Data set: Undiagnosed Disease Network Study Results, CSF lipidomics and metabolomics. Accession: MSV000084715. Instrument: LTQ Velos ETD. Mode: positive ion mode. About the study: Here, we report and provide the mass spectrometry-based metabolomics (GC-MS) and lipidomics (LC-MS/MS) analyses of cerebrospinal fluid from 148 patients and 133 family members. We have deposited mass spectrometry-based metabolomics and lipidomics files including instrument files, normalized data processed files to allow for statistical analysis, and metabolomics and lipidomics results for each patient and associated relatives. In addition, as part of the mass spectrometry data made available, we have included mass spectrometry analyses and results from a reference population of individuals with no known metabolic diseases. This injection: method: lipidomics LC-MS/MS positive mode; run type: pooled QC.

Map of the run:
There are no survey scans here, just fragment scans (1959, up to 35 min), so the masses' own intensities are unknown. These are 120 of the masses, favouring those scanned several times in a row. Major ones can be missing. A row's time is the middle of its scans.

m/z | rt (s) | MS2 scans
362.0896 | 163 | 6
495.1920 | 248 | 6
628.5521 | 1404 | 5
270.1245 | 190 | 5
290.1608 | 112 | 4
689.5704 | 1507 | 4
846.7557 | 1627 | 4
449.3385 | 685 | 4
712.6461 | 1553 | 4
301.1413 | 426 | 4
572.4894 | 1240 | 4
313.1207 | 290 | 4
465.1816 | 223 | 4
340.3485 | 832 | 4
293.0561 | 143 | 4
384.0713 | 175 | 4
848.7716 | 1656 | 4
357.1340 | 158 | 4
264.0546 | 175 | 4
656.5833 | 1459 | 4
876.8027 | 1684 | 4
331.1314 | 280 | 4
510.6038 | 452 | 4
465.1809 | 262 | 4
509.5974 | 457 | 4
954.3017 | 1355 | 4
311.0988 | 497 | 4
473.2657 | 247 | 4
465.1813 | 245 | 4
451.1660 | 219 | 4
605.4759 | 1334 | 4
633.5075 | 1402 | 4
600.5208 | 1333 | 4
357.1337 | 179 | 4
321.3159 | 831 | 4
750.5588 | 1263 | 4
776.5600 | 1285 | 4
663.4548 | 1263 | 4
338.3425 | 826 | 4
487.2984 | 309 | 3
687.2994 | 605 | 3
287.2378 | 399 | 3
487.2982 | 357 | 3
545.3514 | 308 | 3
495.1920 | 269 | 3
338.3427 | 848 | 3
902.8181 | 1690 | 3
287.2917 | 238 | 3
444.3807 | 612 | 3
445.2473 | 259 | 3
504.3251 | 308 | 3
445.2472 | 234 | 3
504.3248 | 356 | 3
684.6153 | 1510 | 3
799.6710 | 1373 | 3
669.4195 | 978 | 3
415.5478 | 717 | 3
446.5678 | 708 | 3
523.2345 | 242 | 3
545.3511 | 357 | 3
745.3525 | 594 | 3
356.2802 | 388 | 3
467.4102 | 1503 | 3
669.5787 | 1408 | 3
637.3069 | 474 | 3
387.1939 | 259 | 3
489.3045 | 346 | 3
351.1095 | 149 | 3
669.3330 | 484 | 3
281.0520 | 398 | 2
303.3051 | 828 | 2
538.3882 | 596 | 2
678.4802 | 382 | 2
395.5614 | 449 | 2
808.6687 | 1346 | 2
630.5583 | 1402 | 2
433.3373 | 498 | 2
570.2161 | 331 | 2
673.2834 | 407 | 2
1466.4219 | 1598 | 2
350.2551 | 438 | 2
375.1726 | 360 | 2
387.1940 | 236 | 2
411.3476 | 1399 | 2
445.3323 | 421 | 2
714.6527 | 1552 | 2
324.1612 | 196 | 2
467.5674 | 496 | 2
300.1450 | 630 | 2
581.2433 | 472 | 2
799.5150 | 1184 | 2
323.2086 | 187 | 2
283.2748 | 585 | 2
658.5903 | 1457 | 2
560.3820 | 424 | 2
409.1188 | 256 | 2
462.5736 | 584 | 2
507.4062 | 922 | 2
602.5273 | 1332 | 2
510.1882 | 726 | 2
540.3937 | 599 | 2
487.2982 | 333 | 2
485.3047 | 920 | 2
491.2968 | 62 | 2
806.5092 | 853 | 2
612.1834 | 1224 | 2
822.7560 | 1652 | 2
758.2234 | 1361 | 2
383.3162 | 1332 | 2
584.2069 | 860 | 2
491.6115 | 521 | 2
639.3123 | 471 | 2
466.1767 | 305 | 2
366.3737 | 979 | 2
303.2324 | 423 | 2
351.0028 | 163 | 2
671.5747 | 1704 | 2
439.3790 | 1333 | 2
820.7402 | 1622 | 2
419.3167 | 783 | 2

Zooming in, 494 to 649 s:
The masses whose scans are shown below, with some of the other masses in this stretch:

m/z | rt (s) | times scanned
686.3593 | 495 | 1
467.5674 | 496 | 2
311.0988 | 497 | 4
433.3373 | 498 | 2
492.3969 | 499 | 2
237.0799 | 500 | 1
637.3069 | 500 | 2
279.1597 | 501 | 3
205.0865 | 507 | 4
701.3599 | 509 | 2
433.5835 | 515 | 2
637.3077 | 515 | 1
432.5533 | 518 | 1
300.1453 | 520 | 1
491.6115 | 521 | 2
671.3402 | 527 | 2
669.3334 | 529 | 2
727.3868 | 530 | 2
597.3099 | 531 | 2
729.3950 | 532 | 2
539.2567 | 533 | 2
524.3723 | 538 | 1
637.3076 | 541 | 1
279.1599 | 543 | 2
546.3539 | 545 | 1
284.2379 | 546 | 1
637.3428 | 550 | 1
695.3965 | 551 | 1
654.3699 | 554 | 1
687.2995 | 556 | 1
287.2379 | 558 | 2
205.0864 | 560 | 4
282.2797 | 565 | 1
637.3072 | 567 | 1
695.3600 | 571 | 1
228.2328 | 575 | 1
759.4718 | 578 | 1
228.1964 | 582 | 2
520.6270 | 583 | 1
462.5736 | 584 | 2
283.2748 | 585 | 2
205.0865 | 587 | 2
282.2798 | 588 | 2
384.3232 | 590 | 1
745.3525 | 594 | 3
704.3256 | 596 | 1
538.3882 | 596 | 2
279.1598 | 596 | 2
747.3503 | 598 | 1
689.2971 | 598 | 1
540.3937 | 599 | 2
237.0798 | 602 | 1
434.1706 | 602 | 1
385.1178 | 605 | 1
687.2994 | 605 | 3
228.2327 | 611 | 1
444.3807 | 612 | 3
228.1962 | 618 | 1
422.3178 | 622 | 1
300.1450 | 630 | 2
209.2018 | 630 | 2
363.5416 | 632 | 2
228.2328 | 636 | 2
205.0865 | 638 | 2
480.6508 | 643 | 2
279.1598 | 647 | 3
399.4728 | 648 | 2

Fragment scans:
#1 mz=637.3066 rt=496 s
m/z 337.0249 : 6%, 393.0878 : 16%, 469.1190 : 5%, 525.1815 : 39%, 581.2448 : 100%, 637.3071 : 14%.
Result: Mass differences fit C4H8 to 581.2448. Candidate ion formulas, none certain: C29H49O15+, score 0.48; C27H50NaO15+, score 0.40. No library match.

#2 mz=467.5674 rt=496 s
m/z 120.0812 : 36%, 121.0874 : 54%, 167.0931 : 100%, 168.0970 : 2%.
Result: Low-mass fragments fit 167.0931 C7H11N4O+, 120.0812 C8H10N+. No confident formula. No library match.

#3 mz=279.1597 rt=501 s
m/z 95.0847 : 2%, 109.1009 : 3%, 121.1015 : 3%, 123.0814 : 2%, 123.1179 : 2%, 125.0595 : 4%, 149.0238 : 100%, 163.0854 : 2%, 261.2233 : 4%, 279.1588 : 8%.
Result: Tentatively Dibutyl phthalate, CCCCOC(=O)c1ccccc1C(=O)OCCCC or a related isomer (C16H22O4, [M+H]+). Confidence 0.51. Likely class: Benzene and substituted derivatives.
Peak formulas, by exact mass: 149.0238 C8H5O3+ | 279.1588 C16H23O4+ (precursor)

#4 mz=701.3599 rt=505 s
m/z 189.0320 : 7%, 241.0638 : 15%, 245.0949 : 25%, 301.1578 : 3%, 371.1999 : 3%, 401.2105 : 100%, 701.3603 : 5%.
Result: Tentative composition C35H59O10P2+. Confidence 0.75.
Peak formulas, by exact mass: 189.0320 C7H10O4P+ | 241.0638 C11H14O4P+ | 245.0949 C11H18O4P+ | 401.2105 C20H34O6P+ | 701.3603 C35H59O10P2+ (precursor)

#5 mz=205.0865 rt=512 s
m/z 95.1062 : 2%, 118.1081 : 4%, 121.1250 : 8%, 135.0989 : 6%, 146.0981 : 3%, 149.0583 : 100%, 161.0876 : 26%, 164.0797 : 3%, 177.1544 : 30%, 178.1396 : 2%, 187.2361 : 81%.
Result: Tentative composition C12H13O3+. This scan alone may not settle the call. Much of the strong signal is not assigned to this ion.

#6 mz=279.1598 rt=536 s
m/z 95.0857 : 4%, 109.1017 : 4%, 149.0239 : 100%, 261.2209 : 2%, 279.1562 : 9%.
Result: Tentatively Dibutyl phthalate, CCCCOC(=O)c1ccccc1C(=O)OCCCC or a related isomer (C16H22O4, [M+H]+). Confidence 0.52. Likely class: Benzene and substituted derivatives.
Peak formulas, by exact mass: 95.0857 C7H11+ | 109.1017 C8H13+ | 149.0239 C8H5O3+

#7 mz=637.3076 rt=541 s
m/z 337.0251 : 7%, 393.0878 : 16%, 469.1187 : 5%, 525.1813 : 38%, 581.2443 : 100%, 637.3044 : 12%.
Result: Mass differences fit C4H8 to 581.2443. Candidate ion formulas, none certain: C33H51O8P2+, score 0.12. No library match.

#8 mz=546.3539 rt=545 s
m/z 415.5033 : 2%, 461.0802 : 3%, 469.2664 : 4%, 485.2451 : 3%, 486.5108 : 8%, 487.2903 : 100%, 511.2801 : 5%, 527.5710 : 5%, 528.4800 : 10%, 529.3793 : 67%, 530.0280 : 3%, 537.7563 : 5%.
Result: Tentative composition C26H54NNaO7P+. This scan alone may not settle the call. Much of the strong signal is not assigned to this ion.

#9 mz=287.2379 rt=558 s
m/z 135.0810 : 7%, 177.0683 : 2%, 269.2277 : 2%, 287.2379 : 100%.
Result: Ion C20H31O+, likely [M+H]+ of C20H30O; structure open. This scan alone may not settle the call. Confidence 0.79.
Peak formulas, by exact mass: 135.0810 C9H11O+ | 269.2277 C20H29+ loss of H2O | 287.2379 C20H31O+ (precursor)

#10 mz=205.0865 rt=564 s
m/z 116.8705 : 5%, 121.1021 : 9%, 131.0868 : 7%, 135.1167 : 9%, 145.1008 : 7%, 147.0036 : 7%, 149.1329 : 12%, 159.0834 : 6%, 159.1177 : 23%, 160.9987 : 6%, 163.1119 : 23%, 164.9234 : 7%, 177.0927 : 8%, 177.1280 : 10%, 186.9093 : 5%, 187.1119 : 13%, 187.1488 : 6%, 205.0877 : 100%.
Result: Tentative composition C12H13O3+. This scan alone may not settle the call.

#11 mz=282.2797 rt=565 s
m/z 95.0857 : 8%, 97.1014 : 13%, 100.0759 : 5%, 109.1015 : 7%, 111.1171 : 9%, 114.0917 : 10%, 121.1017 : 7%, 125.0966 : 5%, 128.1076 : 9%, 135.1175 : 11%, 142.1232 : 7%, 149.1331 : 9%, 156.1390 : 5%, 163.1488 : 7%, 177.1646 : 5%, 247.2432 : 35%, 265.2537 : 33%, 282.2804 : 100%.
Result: A weak lead: FA 18:1 amide, C18H35NO, [M+H]+. Confidence 0.61.
Peak formulas, by exact mass: 95.0857 C7H11+ | 97.1014 C7H13+ | 100.0759 C5H10NO+ | 109.1015 C8H13+ | 111.1171 C8H15+ | 114.0917 C6H12NO+ | 121.1017 C9H13+ | 125.0966 C8H13O+ | 128.1076 C7H14NO+ | 135.1175 C10H15+ | 142.1232 C8H16NO+ | 149.1331 C11H17+ | 156.1390 C9H18NO+ | 247.2432 C18H31+ loss of H2O + NH3 | 265.2537 C18H33O+ loss of NH3 | 282.2804 C18H36NO+ (precursor)

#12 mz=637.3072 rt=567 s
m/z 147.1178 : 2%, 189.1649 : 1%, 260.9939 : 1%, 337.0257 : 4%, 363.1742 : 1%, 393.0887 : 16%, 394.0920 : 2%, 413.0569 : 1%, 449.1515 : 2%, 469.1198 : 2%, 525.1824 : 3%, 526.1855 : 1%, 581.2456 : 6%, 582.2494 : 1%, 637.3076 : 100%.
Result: Tentative composition C33H51O8P2+. Confidence 0.58.
Chance of each structure for C33H50O8P2 [M+H]+: 0.47 CC(C)(C)c1ccc(OP2(=O)OCC3(CO2)COP(=O)(Oc2ccc(C(C)(C)C)cc2C(C)(C)C)OC3)c(C(C)(C)C)c1 | 0.53 not listed
Peak formulas, by exact mass: 147.1178 C11H15+ | 260.9939 C5H11O8P2+ | 337.0257 C11H15O8P2+ | 363.1742 C20H28O4P+ | 393.0887 C15H23O8P2+ | 413.0569 C17H19O8P2+ | 449.1515 C19H31O8P2+ | 469.1198 C21H27O8P2+ | 525.1824 C25H35O8P2+ | 581.2456 C29H43O8P2+ loss of C4H8 | 637.3076 C33H51O8P2+ (precursor)

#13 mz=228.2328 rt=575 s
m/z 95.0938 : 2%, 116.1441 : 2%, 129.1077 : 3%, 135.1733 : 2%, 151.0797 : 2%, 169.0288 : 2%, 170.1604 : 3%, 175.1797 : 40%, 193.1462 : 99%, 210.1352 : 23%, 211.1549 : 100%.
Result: Ion formula C14H30NO+; adduct and structure open. This scan alone may not settle the call. Much of the strong signal is not assigned to this ion.

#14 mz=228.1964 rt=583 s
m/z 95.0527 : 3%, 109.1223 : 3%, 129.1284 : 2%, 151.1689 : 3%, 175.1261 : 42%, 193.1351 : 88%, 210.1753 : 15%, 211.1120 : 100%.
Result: Tentative composition C13H26NO2+. This scan alone may not settle the call. Much of the strong signal is not assigned to this ion.

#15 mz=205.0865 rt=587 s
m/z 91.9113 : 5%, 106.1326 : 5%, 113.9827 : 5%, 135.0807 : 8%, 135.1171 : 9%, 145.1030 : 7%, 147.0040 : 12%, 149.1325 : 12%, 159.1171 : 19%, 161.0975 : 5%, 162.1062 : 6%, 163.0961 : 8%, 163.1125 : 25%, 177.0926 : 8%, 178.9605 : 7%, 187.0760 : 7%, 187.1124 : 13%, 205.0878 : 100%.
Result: Tentative composition C12H13O3+.

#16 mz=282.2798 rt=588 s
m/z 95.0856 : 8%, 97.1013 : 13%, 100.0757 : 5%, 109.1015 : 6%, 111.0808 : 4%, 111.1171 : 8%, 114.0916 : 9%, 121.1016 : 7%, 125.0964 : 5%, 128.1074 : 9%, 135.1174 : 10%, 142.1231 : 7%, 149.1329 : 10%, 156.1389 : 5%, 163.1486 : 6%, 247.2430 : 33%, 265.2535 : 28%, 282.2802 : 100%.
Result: A weak lead: FA 18:1 amide, C18H35NO, [M+H]+. Confidence 0.61.
Peak formulas, by exact mass: 95.0856 C7H11+ | 97.1013 C7H13+ | 100.0757 C5H10NO+ | 109.1015 C8H13+ | 111.0808 C7H11O+ | 111.1171 C8H15+ | 114.0916 C6H12NO+ | 121.1016 C9H13+ | 125.0964 C8H13O+ | 128.1074 C7H14NO+ | 135.1174 C10H15+ | 142.1231 C8H16NO+ | 149.1329 C11H17+ | 156.1389 C9H18NO+ | 247.2430 C18H31+ loss of H2O + NH3 | 265.2535 C18H33O+ loss of NH3 | 282.2802 C18H36NO+ (precursor)

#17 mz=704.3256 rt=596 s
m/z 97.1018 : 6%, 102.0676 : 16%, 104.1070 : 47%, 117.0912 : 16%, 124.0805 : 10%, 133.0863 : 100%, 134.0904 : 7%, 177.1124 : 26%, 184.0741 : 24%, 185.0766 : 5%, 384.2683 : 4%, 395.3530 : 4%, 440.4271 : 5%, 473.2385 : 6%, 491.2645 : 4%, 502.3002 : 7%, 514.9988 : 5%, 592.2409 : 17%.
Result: Low-mass fragments fit 133.0863 C6H13O3+, 117.0912 C6H13O2+, 104.1070 C5H14NO+, 97.1018 C7H13+. No confident formula. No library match.

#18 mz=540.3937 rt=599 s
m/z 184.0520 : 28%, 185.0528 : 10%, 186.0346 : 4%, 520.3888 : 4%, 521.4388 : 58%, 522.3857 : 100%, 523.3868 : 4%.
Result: Tentative composition C27H57NO7P+. The selected precursor is its M+2 isotope peak.

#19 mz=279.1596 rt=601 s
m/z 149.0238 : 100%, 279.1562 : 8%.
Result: Ion C16H23O4+, likely [M+H]+ of C16H22O4; structure open. Confidence 0.81. Likely class: Benzene and substituted derivatives.
Chance of each structure for C16H22O4 [M+H]+: 0.27 Dibutyl phthalate, CCCCOC(=O)c1ccccc1C(=O)OCCCC | 0.07 Octyl hydrogen phthalate, CCCCCCCCOC(=O)c1ccccc1C(=O)O | 0.07 Diisobutyl phthalate, CC(C)COC(=O)c1ccccc1C(=O)OCC(C)C | 0.59 not listed
Peak formulas, by exact mass: 149.0238 C8H5O3+

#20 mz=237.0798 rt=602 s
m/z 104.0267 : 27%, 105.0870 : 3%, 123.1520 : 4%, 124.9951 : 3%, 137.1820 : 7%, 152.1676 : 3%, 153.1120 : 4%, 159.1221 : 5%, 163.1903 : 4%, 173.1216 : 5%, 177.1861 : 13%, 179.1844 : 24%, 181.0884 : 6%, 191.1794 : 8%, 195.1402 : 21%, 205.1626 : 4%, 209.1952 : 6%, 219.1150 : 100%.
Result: Tentative composition C12H14ClN2O+. This scan alone may not settle the call. Much of the strong signal is not assigned to this ion.

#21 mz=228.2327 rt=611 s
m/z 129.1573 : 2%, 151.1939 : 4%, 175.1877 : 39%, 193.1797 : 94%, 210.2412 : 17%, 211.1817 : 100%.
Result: Tentative composition C14H30NO+. This scan alone may not settle the call. Much of the strong signal is not assigned to this ion.

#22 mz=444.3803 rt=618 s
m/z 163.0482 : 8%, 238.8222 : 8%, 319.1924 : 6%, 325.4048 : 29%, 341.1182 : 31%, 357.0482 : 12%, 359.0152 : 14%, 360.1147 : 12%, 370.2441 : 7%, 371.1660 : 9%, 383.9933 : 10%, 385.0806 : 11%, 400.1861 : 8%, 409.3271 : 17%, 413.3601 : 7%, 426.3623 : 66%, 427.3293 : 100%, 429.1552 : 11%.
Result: Reads as siloxane background ion. This scan alone may not settle the call. Confidence 0.93.

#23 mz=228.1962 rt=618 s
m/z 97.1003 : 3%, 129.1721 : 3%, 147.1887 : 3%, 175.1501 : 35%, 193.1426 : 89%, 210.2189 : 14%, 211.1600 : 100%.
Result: Tentative composition C13H26NO2+. This scan alone may not settle the call. Much of the strong signal is not assigned to this ion.

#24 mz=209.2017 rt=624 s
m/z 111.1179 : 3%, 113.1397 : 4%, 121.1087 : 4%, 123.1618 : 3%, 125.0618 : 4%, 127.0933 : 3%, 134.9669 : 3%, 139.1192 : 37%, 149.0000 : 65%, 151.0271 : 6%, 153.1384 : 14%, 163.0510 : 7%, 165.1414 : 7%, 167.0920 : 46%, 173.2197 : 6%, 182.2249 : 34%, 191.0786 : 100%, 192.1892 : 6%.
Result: Mass differences fit C4H8 to 153.1384. No confident formula. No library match.

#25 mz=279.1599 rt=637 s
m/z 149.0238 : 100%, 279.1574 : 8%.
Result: Ion C16H23O4+, likely [M+H]+ of C16H22O4; structure open. Confidence 0.88. Likely class: Benzene and substituted derivatives.
Chance of each structure for C16H22O4 [M+H]+: 0.30 Dibutyl phthalate, CCCCOC(=O)c1ccccc1C(=O)OCCCC | 0.07 Diisobutyl phthalate, CC(C)COC(=O)c1ccccc1C(=O)OCC(C)C | 0.07 Octyl hydrogen phthalate, CCCCCCCCOC(=O)c1ccccc1C(=O)O | 0.56 not listed
Peak formulas, by exact mass: 149.0238 C8H5O3+ | 279.1574 C16H23O4+ (precursor)

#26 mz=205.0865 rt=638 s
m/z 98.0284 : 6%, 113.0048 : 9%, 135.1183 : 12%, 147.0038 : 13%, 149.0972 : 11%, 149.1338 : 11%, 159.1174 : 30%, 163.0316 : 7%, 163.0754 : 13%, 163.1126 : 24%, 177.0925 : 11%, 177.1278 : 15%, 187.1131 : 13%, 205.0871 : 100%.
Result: Tentative composition C12H13O3+. This scan alone may not settle the call.

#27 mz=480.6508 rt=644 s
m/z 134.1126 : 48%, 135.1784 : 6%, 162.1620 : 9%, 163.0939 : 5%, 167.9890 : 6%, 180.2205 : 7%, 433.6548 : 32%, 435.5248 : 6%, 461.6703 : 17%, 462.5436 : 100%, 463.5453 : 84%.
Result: Reads as inorganic or metal-containing ion. Confidence 0.65.

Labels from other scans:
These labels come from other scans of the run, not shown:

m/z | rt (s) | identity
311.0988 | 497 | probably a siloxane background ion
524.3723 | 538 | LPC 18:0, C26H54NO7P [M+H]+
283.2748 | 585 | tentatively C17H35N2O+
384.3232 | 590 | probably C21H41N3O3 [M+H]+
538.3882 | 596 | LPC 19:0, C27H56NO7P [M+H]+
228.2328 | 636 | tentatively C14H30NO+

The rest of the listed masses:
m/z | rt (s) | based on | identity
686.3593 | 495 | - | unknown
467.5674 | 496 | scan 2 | unknown
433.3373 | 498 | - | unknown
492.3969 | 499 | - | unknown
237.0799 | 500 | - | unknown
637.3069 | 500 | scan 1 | unknown
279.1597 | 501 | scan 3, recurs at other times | tentatively Dibutyl phthalate or an isomer, C16H22O4 [M+H]+, usually a lab contaminant (perhaps background, or a peak's tail)
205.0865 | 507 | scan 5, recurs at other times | tentatively C12H13O3+ (the spectrum may be mixed) (perhaps background, or a peak's tail)
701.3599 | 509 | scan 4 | tentatively C35H59O10P2+
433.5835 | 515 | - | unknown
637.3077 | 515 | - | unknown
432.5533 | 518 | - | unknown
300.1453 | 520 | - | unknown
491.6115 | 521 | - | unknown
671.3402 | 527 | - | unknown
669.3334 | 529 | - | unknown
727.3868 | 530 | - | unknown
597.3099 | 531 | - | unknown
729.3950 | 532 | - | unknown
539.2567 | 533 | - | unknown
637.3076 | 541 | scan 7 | unknown
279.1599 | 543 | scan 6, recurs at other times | tentatively Dibutyl phthalate or an isomer, C16H22O4 [M+H]+, usually a lab contaminant (perhaps background, or a peak's tail)
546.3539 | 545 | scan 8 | tentatively C26H54NNaO7P+ (the spectrum may be mixed)
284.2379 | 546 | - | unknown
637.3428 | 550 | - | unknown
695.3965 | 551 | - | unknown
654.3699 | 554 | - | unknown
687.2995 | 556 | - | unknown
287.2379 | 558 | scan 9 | probably C20H30O [M+H]+
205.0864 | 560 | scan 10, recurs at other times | tentatively C12H13O3+ (perhaps background, or a peak's tail)
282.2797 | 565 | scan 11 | tentatively FA 18:1 amide, C18H35NO [M+H]+, usually a lab contaminant
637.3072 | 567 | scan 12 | tentatively C33H51O8P2+
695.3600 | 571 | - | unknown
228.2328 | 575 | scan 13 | probably C14H30NO+ (the spectrum may be mixed)
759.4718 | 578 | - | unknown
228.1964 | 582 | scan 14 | tentatively C13H26NO2+ (the spectrum may be mixed)
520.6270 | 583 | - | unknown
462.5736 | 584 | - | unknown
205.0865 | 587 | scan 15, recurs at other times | tentatively C12H13O3+ (perhaps background, or a peak's tail)
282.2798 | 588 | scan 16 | tentatively FA 18:1 amide, C18H35NO [M+H]+, usually a lab contaminant
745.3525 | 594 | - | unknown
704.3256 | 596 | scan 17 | unknown
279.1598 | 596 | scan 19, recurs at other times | probably C16H22O4 [M+H]+ (perhaps background, or a peak's tail)
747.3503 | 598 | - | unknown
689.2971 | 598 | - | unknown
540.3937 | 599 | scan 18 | perhaps an isotope peak of C27H57NO7P+
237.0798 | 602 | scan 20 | tentatively C12H14ClN2O+ (the spectrum may be mixed)
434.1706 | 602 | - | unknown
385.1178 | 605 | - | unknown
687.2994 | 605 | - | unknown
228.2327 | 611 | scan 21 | tentatively C14H30NO+ (the spectrum may be mixed)
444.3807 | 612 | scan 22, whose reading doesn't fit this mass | unknown
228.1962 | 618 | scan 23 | tentatively C13H26NO2+ (the spectrum may be mixed)
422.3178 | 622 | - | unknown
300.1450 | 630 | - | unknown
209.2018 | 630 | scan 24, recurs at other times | unknown (perhaps background, or a peak's tail)
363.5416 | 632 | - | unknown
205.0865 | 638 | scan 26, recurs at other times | tentatively C12H13O3+ (perhaps background, or a peak's tail)
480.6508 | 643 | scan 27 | probably an inorganic or metal-containing ion
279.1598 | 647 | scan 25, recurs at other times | probably C16H22O4 [M+H]+ (perhaps background, or a peak's tail)
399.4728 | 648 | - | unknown